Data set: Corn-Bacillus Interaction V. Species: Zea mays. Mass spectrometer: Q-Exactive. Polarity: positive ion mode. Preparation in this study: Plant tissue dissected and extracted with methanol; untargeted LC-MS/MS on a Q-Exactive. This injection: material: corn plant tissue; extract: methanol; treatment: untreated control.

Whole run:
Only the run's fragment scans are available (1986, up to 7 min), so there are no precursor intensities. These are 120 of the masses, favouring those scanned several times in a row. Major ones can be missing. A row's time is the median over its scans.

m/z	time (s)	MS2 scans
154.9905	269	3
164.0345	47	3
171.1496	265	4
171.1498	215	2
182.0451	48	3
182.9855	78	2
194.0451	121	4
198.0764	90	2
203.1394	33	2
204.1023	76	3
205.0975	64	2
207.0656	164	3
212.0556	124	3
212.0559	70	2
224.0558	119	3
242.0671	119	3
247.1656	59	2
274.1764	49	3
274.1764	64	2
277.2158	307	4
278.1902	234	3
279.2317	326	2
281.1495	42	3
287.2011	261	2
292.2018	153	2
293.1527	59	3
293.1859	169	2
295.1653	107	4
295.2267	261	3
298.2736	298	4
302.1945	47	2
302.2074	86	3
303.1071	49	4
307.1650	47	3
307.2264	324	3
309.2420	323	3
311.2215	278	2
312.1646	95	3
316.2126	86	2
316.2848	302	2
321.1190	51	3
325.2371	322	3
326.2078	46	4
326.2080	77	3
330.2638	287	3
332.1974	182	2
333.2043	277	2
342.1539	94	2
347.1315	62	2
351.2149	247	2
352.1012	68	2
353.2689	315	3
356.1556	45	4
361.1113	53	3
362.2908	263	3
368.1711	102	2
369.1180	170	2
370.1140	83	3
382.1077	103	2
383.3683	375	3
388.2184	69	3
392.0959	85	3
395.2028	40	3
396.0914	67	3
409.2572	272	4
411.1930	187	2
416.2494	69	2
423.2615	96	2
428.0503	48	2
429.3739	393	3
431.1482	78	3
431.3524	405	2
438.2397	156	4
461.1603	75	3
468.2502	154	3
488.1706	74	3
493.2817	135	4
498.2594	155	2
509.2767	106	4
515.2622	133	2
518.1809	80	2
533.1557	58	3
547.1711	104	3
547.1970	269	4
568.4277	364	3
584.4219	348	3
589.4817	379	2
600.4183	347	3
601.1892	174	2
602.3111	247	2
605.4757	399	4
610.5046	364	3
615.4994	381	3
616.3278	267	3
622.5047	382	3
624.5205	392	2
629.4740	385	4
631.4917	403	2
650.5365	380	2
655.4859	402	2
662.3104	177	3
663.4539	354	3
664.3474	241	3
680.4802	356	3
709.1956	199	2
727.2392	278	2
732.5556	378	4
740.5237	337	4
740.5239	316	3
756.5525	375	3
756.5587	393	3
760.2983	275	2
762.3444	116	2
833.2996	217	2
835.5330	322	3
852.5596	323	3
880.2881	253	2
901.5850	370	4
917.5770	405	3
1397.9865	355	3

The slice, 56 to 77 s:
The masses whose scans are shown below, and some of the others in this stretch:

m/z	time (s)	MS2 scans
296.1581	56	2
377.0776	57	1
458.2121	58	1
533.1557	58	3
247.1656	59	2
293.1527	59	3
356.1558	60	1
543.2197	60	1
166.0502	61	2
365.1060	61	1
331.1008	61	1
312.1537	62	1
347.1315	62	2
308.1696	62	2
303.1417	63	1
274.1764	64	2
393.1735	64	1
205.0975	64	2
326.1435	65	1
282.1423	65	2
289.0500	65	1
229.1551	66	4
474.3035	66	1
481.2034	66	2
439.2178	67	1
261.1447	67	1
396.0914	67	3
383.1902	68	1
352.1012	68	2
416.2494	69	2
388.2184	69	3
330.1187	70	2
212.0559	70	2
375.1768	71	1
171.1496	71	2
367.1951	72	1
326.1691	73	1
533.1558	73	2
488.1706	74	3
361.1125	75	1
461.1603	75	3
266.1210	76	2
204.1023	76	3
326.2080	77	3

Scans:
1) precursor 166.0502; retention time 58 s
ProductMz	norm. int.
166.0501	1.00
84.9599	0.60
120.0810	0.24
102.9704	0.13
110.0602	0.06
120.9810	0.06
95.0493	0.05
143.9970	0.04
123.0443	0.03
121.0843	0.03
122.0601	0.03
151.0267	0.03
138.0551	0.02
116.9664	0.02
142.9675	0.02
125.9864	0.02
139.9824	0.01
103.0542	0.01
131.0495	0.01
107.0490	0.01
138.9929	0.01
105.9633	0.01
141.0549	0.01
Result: The ion is C8H8NO3+. This scan alone may not settle the call.

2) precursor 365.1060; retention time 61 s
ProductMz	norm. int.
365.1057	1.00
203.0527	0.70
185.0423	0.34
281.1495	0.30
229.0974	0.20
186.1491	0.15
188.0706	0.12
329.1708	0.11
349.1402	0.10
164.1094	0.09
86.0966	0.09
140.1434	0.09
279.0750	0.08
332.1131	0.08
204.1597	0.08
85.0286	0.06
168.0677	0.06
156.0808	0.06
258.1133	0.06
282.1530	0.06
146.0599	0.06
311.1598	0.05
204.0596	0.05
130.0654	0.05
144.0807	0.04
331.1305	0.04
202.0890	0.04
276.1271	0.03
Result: Probably not a sample metabolite as such: calcium adduct ion, CaC12H25N2O6S+. Confidence 0.51.

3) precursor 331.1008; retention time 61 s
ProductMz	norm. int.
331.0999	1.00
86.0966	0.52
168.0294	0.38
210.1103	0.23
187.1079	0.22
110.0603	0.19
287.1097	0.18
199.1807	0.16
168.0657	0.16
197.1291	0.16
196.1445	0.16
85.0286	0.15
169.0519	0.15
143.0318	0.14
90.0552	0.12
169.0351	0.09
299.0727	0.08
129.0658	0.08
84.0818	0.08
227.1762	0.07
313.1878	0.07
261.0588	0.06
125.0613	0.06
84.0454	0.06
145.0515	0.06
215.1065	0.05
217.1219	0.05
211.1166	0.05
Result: Mass differences fit CO2 to 287.1097. By mass alone: 129.0658 C5H9N2O2+, 110.0603 C6H8NO+, 90.0552 C3H8NO2+, 86.0966 C5H12N+, 85.0286 C4H5O2+, 84.0454 C4H6NO+. Possible markers: 86.0966 (leucine or isoleucine immonium). No formula scored well. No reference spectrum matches.

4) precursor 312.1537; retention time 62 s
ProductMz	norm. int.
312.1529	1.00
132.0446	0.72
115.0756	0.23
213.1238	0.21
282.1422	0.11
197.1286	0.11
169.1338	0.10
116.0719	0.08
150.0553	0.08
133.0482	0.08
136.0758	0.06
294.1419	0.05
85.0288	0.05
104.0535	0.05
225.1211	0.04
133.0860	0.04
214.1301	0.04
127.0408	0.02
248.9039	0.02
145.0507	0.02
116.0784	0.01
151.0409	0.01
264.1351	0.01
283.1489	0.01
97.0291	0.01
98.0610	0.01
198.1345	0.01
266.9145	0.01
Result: Best ion formula, uncertain: C12H23N3NaO5+. Confidence 0.51.
Peaks: m/z 312.1529 precursor | m/z 294.1419 C12H21N3NaO4+ (H2O lost) | m/z 282.1422 C11H21N3NaO4+ (CH2O lost) | m/z 225.1211 C9H18N2NaO3+ (C3H5NO2 lost) | m/z 213.1238 C10H17N2O3+ (C2H6NNaO2 lost) | m/z 197.1286 C10H17N2O2+ | m/z 169.1338 C9H17N2O+ | m/z 150.0553 C8H8NO2+ | m/z 136.0758 C8H10NO+ | m/z 133.0860 C6H13O3+ | m/z 132.0446 C8H6NO+ | m/z 115.0756 C6H11O2+ | m/z 85.0288 C4H5O2+

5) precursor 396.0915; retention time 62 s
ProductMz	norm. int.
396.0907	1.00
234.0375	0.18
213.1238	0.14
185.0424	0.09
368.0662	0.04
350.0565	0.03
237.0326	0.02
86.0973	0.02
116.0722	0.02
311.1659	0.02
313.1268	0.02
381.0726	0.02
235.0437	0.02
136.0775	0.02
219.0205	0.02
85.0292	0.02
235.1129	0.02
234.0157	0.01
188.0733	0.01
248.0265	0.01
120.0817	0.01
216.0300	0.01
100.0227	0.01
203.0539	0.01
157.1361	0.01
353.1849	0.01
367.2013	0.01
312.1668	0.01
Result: Best ion formula, uncertain: C15H19NNaO10+.

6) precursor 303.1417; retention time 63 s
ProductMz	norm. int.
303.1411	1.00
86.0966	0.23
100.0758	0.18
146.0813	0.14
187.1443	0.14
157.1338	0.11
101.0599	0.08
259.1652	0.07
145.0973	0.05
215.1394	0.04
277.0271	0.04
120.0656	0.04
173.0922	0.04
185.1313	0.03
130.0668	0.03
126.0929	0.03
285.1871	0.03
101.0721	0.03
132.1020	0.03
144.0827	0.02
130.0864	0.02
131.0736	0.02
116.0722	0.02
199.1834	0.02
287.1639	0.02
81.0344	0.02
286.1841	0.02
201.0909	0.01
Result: By mass alone: 173.0922 C7H13N2O3+, 157.1338 C8H17N2O+, 146.0813 C6H12NO3+, 145.0973 C6H13N2O2+, 120.0656 C4H10NO3+, 101.0599 C5H9O2+, 100.0758 C5H10NO+, 86.0966 C5H12N+, 81.0344 C5H5O+. Possible markers: 86.0966 (leucine or isoleucine immonium). No formula scored well. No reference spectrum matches.

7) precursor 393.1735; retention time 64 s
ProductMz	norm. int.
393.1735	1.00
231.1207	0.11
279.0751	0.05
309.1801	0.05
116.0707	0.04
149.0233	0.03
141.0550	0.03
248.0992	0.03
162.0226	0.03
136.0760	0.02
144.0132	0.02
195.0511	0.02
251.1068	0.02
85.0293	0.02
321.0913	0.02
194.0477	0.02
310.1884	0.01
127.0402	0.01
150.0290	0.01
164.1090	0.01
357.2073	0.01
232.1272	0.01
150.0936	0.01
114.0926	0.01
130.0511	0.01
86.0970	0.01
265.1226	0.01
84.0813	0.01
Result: Best ion formula, uncertain: C15H30NaO10+. This scan alone may not settle the call.

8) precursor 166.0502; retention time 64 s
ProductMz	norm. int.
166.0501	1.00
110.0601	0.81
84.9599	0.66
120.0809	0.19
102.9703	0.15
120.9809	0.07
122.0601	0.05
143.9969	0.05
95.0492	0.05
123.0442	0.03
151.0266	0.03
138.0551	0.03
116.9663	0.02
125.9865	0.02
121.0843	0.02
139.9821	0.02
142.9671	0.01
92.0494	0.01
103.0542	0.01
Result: The ion is C8H8NO3+. Possibly formed in the source.

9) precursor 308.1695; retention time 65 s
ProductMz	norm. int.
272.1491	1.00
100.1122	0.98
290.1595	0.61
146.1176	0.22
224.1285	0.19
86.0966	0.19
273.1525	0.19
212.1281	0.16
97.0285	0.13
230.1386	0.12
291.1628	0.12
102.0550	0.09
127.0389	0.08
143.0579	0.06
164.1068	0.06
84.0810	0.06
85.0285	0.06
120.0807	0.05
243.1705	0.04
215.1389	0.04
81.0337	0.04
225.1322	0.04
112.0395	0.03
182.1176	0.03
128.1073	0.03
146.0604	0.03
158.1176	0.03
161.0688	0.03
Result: Best ion formula, uncertain: C13H26NO7+. Confidence 0.56.
Peaks: m/z 290.1595 C13H24NO6+ (H2O lost) | m/z 272.1491 C13H22NO5+ (2 H2O lost) | m/z 230.1386 C11H20NO4+ (C2H6O3 lost) | m/z 224.1285 C12H18NO3+ | m/z 212.1281 C11H18NO3+ | m/z 164.1068 C10H14NO+ | m/z 146.1176 C7H16NO2+ | m/z 127.0389 C6H7O3+ | m/z 120.0807 C8H10N+ | m/z 102.0550 C4H8NO2+ | m/z 100.1122 C6H14N+ | m/z 97.0285 C5H5O2+ | m/z 86.0966 C5H12N+ | m/z 85.0285 C4H5O2+ | m/z 84.0810 C5H10N+

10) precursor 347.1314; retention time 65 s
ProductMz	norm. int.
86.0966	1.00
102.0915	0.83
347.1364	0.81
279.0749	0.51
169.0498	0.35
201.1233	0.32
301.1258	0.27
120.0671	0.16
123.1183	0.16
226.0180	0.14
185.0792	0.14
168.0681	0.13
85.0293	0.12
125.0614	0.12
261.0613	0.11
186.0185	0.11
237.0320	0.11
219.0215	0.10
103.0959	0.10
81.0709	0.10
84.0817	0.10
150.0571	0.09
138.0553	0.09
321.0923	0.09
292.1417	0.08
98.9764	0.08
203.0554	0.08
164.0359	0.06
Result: Mass differences fit CH2O2 to 301.1258, C6H10O5 to 185.0792. By mass alone: 138.0553 C7H8NO2+, 102.0915 C5H12NO+, 86.0966 C5H12N+, 85.0293 C4H5O2+, 84.0817 C5H10N+. Possible markers: 86.0966 (leucine or isoleucine immonium). No formula scored well. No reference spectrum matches.

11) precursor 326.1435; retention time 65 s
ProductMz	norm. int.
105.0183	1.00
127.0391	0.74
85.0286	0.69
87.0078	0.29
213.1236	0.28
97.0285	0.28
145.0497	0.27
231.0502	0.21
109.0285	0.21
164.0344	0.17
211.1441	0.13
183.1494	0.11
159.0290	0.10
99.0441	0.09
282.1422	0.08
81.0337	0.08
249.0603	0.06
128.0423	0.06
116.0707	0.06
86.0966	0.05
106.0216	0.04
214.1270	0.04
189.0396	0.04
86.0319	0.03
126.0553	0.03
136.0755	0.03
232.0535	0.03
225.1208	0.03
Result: C12H24NO9+; most likely C12H20O9 as [M+NH4]+. No structure assigned. Confidence 0.97. Likely class: Organooxygen compounds.
Ranked candidates for C12H20O9 [M+NH4]+: CC(C)OC1OC(COC(=O)CC(=O)O)C(O)C(O)C1O (in silico) 15% | CCCOC1OC(COC(=O)CC(=O)O)C(O)C(O)C1O (in silico) 7% | something else 78%
Peaks: m/z 249.0603 C9H13O8+ | m/z 231.0502 C9H11O7+ | m/z 164.0344 C8H6NO3+ | m/z 159.0290 C6H7O5+ | m/z 145.0497 C6H9O4+ | m/z 127.0391 C6H7O3+ | m/z 109.0285 C6H5O2+ | m/z 105.0183 C3H5O4+ | m/z 99.0441 C5H7O2+ | m/z 97.0285 C5H5O2+ | m/z 87.0078 C3H3O3+ | m/z 85.0286 C4H5O2+ | m/z 81.0337 C5H5O+

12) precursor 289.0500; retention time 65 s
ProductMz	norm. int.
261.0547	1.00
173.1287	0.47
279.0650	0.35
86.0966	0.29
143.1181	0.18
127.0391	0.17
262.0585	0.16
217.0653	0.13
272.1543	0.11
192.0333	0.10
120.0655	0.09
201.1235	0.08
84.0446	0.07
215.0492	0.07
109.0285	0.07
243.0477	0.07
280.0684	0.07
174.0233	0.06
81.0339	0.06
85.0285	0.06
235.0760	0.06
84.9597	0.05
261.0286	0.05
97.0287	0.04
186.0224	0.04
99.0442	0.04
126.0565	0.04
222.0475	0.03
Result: Probably not a sample metabolite as such: iron adduct ion, FeC14H17O3+. This scan alone may not settle the call. Confidence 0.66.

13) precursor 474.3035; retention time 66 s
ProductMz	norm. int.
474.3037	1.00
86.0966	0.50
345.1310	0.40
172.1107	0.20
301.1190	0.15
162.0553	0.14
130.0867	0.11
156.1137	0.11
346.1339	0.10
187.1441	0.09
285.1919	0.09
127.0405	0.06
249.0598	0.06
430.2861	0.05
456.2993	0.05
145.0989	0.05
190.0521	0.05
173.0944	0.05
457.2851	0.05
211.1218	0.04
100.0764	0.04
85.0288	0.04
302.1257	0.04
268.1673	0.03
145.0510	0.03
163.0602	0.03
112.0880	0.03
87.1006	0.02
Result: By mass alone: 130.0867 C6H12NO2+, 100.0764 C5H10NO+, 86.0966 C5H12N+, 85.0288 C4H5O2+. Possible markers: 86.0966 (leucine or isoleucine immonium). No formula scored well. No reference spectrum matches.

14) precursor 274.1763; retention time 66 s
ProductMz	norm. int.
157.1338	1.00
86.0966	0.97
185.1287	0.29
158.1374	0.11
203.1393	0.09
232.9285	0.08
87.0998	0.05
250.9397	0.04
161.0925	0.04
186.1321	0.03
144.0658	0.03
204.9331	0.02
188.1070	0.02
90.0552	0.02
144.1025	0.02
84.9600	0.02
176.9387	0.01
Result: C12H24N3O4+; most likely C12H23N3O4 as [M+H]+. No structure assigned. Confidence 1.00. Likely class: Polypeptides.
Ranked candidates for C12H23N3O4 [M+H]+: Leu-Ala-Ala, CC(C)CC(N)C(=O)NC(C)C(=O)NC(C)C(=O)O 27% | Ile-Ala-Ala, CCC(C)C(N)C(=O)NC(C)C(=O)NC(C)C(=O)O 11% | Ala-Ile-Ala, CCC(C)C(NC(=O)C(C)N)C(=O)NC(C)C(=O)O 6% | Ala-Leu-Ala, CC(C)CC(NC(=O)C(C)N)C(=O)NC(C)C(=O)O 4% | something else 52%
Peaks: m/z 203.1393 C9H19N2O3+ (C3H5NO lost) | m/z 185.1287 C9H17N2O2+ (C3H7NO2 lost) | m/z 161.0925 C6H13N2O3+ | m/z 157.1338 C8H17N2O+ | m/z 86.0966 C5H12N+

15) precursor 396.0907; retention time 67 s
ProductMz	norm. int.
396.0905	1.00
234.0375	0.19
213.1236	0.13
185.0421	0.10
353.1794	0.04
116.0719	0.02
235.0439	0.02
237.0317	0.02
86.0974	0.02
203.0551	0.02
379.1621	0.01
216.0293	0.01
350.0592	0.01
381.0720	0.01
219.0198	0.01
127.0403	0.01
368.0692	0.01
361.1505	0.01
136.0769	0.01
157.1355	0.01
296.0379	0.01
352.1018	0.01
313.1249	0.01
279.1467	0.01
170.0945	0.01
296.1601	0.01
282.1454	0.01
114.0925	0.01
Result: Best ion formula, uncertain: C15H19NNaO10+. Confidence 0.70.
Peaks: m/z 396.0905 precursor | m/z 234.0375 C9H9NNaO5+ | m/z 216.0293 C11H6NO4+ | m/z 203.0551 C8H11O6+ | m/z 185.0421 C6H10NaO5+ | m/z 86.0974 C5H12N+

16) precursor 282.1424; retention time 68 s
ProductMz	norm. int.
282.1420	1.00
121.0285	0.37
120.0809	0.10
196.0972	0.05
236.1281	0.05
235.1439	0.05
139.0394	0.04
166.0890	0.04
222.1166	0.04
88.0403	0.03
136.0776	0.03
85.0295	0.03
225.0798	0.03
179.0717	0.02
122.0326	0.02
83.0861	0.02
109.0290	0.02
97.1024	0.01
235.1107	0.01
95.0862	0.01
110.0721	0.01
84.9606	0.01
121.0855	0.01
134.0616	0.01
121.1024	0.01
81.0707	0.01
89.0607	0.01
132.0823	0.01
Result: By mass alone: 88.0403 C3H6NO2+. No formula scored well. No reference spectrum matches.

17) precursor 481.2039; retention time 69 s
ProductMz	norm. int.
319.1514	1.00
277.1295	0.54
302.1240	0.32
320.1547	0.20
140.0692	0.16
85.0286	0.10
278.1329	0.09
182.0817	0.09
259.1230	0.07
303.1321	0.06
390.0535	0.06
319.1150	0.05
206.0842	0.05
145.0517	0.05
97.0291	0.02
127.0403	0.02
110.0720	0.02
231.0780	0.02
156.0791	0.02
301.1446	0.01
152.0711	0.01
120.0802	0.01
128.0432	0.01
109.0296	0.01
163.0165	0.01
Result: C19H33N2O12+; most likely C19H29NO12 as [M+NH4]+. No structure assigned. This scan alone may not settle the call. Confidence 0.76.
Peaks: m/z 319.1514 C13H23N2O7+ | m/z 319.1150 C12H19N2O8+ | m/z 302.1240 C13H20NO7+ | m/z 277.1295 C12H21O7+ | m/z 259.1230 C18H15N2+ | m/z 182.0817 C9H12NO3+ | m/z 85.0286 C4H5O2+

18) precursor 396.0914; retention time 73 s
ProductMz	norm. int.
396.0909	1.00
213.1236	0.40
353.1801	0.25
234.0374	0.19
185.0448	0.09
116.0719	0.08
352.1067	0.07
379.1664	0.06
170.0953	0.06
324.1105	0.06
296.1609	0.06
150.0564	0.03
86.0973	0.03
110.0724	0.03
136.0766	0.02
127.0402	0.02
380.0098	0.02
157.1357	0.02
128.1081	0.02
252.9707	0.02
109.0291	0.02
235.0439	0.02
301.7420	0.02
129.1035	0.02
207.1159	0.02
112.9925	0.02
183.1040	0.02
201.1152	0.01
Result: Best ion formula, uncertain: C15H19NNaO10+. This scan alone may not settle the call.

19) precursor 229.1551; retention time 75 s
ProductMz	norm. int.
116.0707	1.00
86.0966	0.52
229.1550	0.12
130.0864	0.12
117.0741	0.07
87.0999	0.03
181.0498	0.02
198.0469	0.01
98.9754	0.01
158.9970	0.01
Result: [M+H]+ of C11H20N2O3; a weak lead is H-Ile-Pro-OH, CCC(C)C(N)C(=O)N1CCCC1C(=O)O or something close to it. Confidence 0.51. Likely class: Carboxylic acids and derivatives.
Ranked candidates for C11H20N2O3 [M+H]+: H-Ile-Pro-OH, CCC(C)C(N)C(=O)N1CCCC1C(=O)O 18% | Leucylproline, CC(C)CC(N)C(=O)N1CCCC1C(=O)O 14% | something else 68%
Peaks: m/z 229.1550 precursor | m/z 130.0864 C6H12NO2+ (C5H9NO lost) | m/z 116.0707 C5H10NO2+ | m/z 86.0966 C5H12N+

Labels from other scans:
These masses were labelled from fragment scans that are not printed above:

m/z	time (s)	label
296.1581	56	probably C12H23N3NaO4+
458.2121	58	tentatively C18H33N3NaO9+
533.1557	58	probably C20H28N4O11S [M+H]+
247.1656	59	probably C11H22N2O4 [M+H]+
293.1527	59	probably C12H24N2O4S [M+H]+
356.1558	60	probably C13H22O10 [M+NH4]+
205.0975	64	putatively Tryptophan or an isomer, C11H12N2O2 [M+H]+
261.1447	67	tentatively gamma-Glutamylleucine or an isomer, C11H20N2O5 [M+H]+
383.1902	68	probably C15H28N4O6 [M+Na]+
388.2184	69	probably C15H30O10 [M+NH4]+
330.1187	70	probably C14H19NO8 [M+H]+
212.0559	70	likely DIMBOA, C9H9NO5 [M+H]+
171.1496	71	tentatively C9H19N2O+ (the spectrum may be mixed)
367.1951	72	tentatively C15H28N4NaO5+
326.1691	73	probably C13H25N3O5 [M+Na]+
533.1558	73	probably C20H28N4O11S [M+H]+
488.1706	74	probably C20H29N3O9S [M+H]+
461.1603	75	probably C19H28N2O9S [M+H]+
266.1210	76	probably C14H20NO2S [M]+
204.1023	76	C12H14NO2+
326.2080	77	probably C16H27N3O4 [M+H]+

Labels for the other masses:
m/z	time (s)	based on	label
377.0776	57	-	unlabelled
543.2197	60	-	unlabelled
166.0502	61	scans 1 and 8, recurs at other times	probably C8H8NO3+ (perhaps background, or a peak's tail)
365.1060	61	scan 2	probably a calcium adduct ion
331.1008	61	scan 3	unlabelled
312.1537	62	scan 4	tentatively C12H23N3NaO5+
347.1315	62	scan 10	unlabelled
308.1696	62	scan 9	tentatively C13H26NO7+
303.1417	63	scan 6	unlabelled
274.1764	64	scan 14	probably C12H23N3O4 [M+H]+
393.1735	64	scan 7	tentatively C15H30NaO10+
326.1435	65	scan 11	probably C12H20O9 [M+NH4]+
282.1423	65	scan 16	unlabelled
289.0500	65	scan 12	probably an iron adduct ion
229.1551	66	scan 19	tentatively H-Ile-Pro-OH or an isomer, C11H20N2O3 [M+H]+
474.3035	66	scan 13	unlabelled
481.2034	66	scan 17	probably C19H29NO12 [M+NH4]+
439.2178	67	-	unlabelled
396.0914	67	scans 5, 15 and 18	tentatively C15H19NNaO10+
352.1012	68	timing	probably [M+Na]+ of the molecule that gives 330.1187 (C14H19NO8)
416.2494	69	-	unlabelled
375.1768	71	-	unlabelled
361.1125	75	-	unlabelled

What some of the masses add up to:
- At 70 s, 2 masses probably come from one molecule, C14H19NO8: 330.1187 [M+H]+ and 352.1012 [M+Na]+.